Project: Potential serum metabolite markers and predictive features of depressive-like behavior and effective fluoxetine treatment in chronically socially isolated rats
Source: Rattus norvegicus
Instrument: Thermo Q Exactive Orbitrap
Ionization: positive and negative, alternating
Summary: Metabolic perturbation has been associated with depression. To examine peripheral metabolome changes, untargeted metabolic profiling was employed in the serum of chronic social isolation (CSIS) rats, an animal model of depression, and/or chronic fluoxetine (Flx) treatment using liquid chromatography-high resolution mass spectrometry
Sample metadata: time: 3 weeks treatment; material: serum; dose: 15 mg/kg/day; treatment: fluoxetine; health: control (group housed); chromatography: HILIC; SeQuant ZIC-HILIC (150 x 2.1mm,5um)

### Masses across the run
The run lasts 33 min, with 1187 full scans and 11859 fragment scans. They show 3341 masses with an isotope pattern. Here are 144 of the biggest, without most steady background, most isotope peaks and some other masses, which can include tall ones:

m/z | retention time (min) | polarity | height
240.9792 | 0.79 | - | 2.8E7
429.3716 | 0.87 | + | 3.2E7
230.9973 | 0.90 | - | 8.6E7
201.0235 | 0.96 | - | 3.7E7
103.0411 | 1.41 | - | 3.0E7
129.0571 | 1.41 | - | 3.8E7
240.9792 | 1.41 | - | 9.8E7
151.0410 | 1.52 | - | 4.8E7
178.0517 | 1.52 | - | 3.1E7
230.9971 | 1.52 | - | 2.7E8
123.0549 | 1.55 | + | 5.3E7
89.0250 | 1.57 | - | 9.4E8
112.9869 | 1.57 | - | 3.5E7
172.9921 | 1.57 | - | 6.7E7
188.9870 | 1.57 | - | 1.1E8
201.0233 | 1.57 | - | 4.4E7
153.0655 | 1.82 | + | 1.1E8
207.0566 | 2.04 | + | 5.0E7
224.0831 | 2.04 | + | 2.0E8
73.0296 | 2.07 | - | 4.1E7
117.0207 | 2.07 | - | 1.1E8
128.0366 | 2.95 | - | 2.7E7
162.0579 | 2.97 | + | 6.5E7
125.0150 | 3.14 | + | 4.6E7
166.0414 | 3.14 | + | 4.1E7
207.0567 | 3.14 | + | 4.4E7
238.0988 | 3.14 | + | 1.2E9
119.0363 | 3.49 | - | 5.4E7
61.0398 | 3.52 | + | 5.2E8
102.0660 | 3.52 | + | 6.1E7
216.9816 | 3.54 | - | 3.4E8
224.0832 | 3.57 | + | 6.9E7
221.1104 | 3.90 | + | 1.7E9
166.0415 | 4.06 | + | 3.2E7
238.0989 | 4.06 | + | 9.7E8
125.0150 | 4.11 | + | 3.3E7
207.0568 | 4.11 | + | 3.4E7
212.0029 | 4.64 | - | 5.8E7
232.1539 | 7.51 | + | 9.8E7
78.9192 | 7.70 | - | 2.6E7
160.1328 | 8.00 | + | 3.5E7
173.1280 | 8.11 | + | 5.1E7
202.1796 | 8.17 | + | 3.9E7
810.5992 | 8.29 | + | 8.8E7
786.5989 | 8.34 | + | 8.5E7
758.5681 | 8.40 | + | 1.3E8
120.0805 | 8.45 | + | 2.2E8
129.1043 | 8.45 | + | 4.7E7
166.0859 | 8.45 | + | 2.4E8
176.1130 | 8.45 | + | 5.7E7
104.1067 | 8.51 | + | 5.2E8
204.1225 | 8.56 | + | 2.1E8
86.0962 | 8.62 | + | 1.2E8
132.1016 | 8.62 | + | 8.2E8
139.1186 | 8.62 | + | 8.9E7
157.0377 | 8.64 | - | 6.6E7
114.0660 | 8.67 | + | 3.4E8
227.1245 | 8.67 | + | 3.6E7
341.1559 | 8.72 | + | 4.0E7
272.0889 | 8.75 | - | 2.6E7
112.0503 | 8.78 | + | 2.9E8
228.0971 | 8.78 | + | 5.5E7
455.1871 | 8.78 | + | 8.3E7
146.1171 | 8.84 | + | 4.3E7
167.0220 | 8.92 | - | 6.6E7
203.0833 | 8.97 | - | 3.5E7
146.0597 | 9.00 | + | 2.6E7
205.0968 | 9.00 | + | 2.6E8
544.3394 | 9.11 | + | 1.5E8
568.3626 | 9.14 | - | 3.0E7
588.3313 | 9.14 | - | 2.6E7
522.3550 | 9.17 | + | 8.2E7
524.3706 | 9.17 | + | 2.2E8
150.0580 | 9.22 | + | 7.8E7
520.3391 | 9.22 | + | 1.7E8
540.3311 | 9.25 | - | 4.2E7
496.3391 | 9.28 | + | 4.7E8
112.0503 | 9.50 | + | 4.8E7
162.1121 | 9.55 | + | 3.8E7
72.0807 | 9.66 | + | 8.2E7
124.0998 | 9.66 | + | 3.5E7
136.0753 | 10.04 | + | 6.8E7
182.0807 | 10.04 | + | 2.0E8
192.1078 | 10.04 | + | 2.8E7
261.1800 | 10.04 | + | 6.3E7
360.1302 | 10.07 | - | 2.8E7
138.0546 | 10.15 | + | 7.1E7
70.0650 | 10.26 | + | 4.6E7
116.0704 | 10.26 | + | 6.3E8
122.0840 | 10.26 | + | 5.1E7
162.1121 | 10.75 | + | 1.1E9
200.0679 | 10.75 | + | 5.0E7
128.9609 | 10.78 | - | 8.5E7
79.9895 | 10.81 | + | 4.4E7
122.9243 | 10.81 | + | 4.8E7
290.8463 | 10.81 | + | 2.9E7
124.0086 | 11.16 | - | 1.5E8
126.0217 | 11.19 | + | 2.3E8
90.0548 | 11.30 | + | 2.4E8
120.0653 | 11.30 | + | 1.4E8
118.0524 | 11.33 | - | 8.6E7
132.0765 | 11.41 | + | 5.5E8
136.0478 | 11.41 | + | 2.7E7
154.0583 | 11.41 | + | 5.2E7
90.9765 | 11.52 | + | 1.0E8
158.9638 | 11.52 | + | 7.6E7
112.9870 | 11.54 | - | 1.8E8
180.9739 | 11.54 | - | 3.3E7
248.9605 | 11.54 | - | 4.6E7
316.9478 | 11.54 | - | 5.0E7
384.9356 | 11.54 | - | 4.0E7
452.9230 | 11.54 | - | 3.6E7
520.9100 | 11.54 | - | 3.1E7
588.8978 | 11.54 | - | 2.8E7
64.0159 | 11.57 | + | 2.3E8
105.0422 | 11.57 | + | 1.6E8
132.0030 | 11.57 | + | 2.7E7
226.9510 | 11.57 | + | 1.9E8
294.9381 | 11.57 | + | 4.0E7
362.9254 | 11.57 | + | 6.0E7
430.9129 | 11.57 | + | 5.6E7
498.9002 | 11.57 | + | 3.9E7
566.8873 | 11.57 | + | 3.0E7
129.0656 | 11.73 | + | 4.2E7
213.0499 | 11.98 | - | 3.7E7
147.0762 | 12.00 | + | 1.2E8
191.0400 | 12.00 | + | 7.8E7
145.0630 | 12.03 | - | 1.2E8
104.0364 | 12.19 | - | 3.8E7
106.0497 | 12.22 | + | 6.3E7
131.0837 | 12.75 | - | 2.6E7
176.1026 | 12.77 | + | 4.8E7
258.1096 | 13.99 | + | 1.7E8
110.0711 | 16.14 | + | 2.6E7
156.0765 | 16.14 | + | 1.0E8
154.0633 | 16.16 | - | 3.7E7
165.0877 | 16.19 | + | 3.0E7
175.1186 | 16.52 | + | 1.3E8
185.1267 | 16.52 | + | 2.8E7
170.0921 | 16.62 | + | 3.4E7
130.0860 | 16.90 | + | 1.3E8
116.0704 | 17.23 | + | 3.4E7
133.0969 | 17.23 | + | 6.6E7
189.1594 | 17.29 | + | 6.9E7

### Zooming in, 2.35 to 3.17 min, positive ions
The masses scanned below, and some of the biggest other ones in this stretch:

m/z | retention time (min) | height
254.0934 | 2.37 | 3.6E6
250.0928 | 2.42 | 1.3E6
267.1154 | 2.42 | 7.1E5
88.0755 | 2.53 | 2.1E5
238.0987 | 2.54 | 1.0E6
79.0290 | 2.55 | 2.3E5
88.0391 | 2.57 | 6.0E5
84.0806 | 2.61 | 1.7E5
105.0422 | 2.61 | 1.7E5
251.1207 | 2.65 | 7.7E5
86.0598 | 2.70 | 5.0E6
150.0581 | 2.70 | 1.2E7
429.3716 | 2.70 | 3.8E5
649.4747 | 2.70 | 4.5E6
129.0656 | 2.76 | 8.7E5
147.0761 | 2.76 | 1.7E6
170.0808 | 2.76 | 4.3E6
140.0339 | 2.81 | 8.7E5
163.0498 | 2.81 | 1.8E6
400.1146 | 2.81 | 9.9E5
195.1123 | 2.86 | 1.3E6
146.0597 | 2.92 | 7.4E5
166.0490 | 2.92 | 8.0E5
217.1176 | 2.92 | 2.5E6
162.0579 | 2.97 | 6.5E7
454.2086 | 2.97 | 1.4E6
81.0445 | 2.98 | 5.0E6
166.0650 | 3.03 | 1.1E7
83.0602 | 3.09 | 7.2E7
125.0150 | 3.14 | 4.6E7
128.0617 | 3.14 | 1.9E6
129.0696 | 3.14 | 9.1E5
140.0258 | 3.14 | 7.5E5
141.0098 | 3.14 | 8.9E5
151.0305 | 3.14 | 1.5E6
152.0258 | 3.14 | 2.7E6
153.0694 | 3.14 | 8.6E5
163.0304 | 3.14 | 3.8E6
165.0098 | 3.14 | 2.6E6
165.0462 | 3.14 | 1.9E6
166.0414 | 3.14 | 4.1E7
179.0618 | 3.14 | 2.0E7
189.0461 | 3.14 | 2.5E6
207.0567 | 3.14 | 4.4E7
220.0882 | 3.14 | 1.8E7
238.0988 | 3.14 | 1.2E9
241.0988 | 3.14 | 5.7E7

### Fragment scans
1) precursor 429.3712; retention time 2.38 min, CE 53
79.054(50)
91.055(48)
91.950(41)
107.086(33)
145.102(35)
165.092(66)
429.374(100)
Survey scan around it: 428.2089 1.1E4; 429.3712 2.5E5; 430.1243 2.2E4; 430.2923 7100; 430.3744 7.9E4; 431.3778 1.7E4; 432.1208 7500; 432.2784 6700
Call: Tentative composition C29H49O2+.
Assigned peaks:
79.054 = C6H7+
91.055 = C7H7+
107.086 = C8H11+
145.102 = C11H13+
165.092 = C10H13O2+
429.374 = C29H49O2+ (precursor)

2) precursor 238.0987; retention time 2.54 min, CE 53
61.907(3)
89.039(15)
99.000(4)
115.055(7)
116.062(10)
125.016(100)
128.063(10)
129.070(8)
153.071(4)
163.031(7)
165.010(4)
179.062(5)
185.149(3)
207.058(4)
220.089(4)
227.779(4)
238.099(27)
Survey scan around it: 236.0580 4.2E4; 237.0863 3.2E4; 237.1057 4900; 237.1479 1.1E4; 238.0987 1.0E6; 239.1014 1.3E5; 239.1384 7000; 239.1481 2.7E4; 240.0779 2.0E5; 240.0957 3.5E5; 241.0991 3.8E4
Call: Ion formula C13H17ClNO+; adduct and structure open. Likely class: Benzene and substituted derivatives.
Assigned peaks:
89.039 = C7H5+
99.000 = C5H4Cl+
115.055 = C9H7+
125.016 = C7H6Cl+
128.063 = C10H8+•
129.070 = C10H9+
163.031 = C10H8Cl+ (loss of C3H9NO)
165.010 = C9H6ClO+ (loss of C4H11N)
179.062 = C11H12Cl+ (loss of C2H5NO)
207.058 = C12H12ClO+ (loss of CH5N)
220.089 = C13H15ClN+ (loss of H2O)
238.099 = C13H17ClNO+ (precursor)

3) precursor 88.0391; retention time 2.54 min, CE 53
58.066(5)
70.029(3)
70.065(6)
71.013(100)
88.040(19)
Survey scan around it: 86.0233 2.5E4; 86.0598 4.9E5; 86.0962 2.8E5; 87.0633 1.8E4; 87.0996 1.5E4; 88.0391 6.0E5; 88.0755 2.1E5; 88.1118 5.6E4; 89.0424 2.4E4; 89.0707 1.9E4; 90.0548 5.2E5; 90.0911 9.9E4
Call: Ion formula C3H6NO2+; adduct and structure open.
Assigned peaks:
71.013 = C3H3O2+ (loss of NH3)
88.040 = C3H6NO2+ (precursor)

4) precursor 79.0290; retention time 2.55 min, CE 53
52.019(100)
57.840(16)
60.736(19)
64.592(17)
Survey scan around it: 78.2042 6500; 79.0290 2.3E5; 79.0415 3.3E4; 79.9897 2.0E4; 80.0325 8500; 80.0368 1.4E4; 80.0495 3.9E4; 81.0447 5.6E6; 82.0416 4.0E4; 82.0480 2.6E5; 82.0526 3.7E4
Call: Ion C4H3N2+, likely [M+H]+ of C4H2N2; structure open. A better scan would help confirm this.
Assigned peaks:
52.019 = C3H2N+ (loss of HCN)
Ranked candidates for C4H2N2 [M+H]+:
fumaronitrile, N#CC=CC#N 0.33
none of these 0.67

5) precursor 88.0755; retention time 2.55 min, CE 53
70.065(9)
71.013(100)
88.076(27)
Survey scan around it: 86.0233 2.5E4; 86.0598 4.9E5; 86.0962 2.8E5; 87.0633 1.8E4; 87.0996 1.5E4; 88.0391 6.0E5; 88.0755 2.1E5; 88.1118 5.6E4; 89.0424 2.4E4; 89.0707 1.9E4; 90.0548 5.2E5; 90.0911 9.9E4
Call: Ion formula C4H10NO+; adduct and structure open. A better scan would help confirm this. Some main peaks are unassigned, so the spectrum may be mixed. The spectrum may be mixed.

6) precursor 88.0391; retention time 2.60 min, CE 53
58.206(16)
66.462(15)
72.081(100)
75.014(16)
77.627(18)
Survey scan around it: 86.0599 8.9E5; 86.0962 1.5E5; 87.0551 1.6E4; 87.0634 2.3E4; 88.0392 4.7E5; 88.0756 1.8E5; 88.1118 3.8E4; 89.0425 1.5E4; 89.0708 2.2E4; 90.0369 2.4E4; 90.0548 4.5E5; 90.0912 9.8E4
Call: Tentative composition C3H6NO2+. Possibly formed in the source. Some main peaks are unassigned, so the spectrum may be mixed.

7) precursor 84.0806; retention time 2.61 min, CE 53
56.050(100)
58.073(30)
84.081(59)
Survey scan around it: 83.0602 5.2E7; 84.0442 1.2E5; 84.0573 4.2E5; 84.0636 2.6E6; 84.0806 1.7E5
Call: Ion C5H10N+, likely [M+H]+ of C5H9N; structure open. A better scan would help confirm this. The spectrum may be mixed.
Assigned peaks:
56.050 = C3H6N+ (loss of C2H4)
84.081 = C5H10N+ (precursor)
Ranked candidates for C5H9N [M+H]+:
Pentanenitrile, CCCCC#N 0.29
2-Methylbutyronitrile, CCC(C)C#N 0.07
1-methyl-1-azaspiro[2.2]pentane, CN1CC12CC2 0.03
none of these 0.61

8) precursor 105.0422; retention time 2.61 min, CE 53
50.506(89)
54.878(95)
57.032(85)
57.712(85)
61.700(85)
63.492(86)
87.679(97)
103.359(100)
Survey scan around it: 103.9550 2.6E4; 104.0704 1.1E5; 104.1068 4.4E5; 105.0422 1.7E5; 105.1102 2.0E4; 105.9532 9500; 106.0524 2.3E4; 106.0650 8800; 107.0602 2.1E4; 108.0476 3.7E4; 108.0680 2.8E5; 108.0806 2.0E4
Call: Tentative composition C4H6N2Na+. Another ion of the same compound would help confirm this. Some main peaks are unassigned, so the spectrum may be mixed.

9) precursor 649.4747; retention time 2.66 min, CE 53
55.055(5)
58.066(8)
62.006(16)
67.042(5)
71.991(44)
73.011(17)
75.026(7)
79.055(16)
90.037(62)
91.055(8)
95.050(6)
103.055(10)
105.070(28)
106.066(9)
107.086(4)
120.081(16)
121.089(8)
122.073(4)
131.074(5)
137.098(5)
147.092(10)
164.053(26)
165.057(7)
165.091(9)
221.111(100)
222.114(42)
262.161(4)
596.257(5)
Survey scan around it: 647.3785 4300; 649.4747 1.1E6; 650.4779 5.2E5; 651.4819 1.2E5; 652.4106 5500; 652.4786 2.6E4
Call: No formula scored well. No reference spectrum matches.

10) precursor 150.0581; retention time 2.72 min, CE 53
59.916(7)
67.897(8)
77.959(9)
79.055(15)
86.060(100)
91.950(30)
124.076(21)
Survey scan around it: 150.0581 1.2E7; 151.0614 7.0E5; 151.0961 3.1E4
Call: Ion C5H12NO2S+, likely [M+H]+ of C5H11NO2S; structure open. A better scan would help confirm this.
Assigned peaks:
86.060 = C4H8NO+ (loss of CH4OS)

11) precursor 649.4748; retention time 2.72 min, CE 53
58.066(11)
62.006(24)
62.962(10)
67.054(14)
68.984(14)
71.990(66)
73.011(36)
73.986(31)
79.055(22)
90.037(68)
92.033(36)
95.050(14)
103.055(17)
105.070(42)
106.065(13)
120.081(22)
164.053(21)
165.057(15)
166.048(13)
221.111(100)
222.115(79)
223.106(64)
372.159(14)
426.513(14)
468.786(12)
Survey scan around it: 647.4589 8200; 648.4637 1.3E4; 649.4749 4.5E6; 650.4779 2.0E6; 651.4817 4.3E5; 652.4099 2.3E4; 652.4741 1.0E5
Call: No formula scored well. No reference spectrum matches.

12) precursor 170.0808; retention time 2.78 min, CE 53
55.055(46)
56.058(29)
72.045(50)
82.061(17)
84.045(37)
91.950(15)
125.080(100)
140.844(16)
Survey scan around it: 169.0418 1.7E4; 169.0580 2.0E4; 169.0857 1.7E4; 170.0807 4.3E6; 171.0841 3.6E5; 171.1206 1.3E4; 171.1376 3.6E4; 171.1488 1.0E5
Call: Tentative composition C8H12NO3+. Some main peaks are unassigned, so the spectrum may be mixed.

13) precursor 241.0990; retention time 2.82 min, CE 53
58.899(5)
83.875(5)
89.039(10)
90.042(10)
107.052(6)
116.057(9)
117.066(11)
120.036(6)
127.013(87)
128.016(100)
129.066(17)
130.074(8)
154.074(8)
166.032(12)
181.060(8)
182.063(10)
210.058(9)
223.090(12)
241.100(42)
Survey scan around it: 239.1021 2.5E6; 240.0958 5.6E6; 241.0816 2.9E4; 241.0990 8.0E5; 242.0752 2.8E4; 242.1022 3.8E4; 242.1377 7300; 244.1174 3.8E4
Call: Probably not a sample metabolite as such: iron adduct ion, FeC10H21N2O+. A better scan would help confirm this.

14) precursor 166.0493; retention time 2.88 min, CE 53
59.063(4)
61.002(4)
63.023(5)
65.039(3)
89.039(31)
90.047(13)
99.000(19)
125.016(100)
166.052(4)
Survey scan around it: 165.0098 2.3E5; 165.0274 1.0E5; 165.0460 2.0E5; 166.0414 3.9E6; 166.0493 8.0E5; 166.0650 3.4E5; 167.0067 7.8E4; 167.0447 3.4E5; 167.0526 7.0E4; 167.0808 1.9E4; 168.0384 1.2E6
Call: Tentative composition C10H10Cl+. The selected precursor is its M+1 isotope peak. The spectrum may be mixed.

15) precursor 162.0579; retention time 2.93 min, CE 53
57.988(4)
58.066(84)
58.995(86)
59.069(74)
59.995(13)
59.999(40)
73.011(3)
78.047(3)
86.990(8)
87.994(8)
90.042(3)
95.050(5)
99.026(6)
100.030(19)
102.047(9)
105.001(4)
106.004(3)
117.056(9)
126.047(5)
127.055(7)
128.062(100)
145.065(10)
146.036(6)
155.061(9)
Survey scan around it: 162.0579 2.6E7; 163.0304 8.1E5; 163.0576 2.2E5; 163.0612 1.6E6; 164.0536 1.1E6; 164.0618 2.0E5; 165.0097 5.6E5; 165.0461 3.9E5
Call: Ion C6H12NO2S+, likely [M+H]+ of C6H11NO2S; structure open. Some main peaks are unassigned, so the spectrum may be mixed.

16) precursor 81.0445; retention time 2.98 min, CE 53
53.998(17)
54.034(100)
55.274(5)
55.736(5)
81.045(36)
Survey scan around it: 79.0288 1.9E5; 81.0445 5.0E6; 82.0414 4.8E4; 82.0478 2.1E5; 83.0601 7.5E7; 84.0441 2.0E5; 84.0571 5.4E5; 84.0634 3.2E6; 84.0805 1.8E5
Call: Ion C4H5N2+, likely [M+H]+ of C4H4N2; structure open.
Assigned peaks:
54.034 = C3H4N+ (loss of HCN)
81.045 = C4H5N2+ (precursor)
Ranked candidates for C4H4N2 [M+H]+:
Pyrimidine, c1cncnc1 0.29
Pyridazine, c1ccnnc1 0.07
Pyrazine, c1cnccn1 0.07
none of these 0.57

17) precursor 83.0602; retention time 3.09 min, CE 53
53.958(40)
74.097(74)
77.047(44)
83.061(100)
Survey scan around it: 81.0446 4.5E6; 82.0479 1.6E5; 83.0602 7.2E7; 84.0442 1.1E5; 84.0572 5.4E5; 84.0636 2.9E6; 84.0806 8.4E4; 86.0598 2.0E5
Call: Tentative composition C4H7N2+. Some main peaks are unassigned, so the spectrum may be mixed.

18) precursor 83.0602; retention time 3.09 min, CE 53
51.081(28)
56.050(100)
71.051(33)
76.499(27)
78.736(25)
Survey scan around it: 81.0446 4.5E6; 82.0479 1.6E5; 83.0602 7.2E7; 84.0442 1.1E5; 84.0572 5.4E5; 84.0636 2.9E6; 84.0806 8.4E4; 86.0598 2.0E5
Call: Ion C4H7N2+, likely [M+H]+ of C4H6N2; structure open. Some main peaks are unassigned, so the spectrum may be mixed.

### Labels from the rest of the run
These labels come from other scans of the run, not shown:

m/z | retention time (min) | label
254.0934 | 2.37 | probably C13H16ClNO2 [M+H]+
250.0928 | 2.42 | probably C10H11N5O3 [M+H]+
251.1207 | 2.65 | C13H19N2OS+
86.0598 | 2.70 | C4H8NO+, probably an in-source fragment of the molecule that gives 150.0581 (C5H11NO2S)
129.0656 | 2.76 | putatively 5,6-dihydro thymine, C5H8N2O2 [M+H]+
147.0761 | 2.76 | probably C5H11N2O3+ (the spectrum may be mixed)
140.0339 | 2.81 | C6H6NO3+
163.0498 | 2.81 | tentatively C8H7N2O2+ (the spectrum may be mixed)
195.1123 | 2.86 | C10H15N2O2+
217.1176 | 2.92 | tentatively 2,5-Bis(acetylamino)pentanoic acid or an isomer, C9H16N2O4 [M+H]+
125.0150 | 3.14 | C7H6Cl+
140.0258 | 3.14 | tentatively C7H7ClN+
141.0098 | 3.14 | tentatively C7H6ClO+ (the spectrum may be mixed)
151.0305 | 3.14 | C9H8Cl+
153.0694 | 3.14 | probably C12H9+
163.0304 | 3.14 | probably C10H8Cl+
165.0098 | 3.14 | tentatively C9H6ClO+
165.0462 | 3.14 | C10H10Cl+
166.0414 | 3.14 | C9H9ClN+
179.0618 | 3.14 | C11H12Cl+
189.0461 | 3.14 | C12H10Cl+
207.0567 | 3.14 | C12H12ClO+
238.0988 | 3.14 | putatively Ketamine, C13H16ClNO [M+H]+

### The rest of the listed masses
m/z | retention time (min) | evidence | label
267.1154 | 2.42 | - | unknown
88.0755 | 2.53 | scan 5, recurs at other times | probably C4H10NO+ (the spectrum may be mixed) (perhaps background, or a peak's tail)
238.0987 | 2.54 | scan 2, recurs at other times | C13H17ClNO+ (perhaps background, or a peak's tail)
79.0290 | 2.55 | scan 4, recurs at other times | probably C4H2N2 [M+H]+ (perhaps background, or a peak's tail)
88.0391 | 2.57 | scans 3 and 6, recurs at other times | C3H6NO2+ (perhaps background, or a peak's tail)
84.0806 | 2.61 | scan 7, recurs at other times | probably C5H9N [M+H]+ (the spectrum may be mixed) (perhaps background, or a peak's tail)
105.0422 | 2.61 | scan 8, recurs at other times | tentatively C4H6N2Na+ (the spectrum may be mixed) (perhaps background, or a peak's tail)
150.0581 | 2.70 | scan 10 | probably C5H11NO2S [M+H]+
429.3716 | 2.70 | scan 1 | tentatively C29H49O2+
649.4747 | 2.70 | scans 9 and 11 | unknown
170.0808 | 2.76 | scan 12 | tentatively C8H12NO3+ (the spectrum may be mixed)
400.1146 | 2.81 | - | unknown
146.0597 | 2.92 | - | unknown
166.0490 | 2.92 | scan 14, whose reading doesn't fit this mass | unknown
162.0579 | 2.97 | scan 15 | probably C6H11NO2S [M+H]+ (the spectrum may be mixed)
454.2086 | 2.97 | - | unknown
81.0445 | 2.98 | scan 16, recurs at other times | probably C4H4N2 [M+H]+ (perhaps background, or a peak's tail)
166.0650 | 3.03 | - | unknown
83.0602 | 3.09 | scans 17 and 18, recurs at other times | probably C4H6N2 [M+H]+ (the spectrum may be mixed) (perhaps background, or a peak's tail)
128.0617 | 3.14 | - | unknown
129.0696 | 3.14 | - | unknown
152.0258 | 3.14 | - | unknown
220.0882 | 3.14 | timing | probably [M+H-H2O]+ of the molecule that gives 238.0988 (putatively Ketamine)
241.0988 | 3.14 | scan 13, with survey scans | probably an isotope peak of 238.0988

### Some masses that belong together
- At 2.70 min, 2 masses probably come from one molecule, C5H11NO2S: 150.0581 [M+H]+ and 86.0598 fragment.
- At 3.14 min, 2 masses probably come from one molecule, putatively Ketamine (C13H16ClNO): 238.0988 [M+H]+ and 220.0882 [M+H-H2O]+.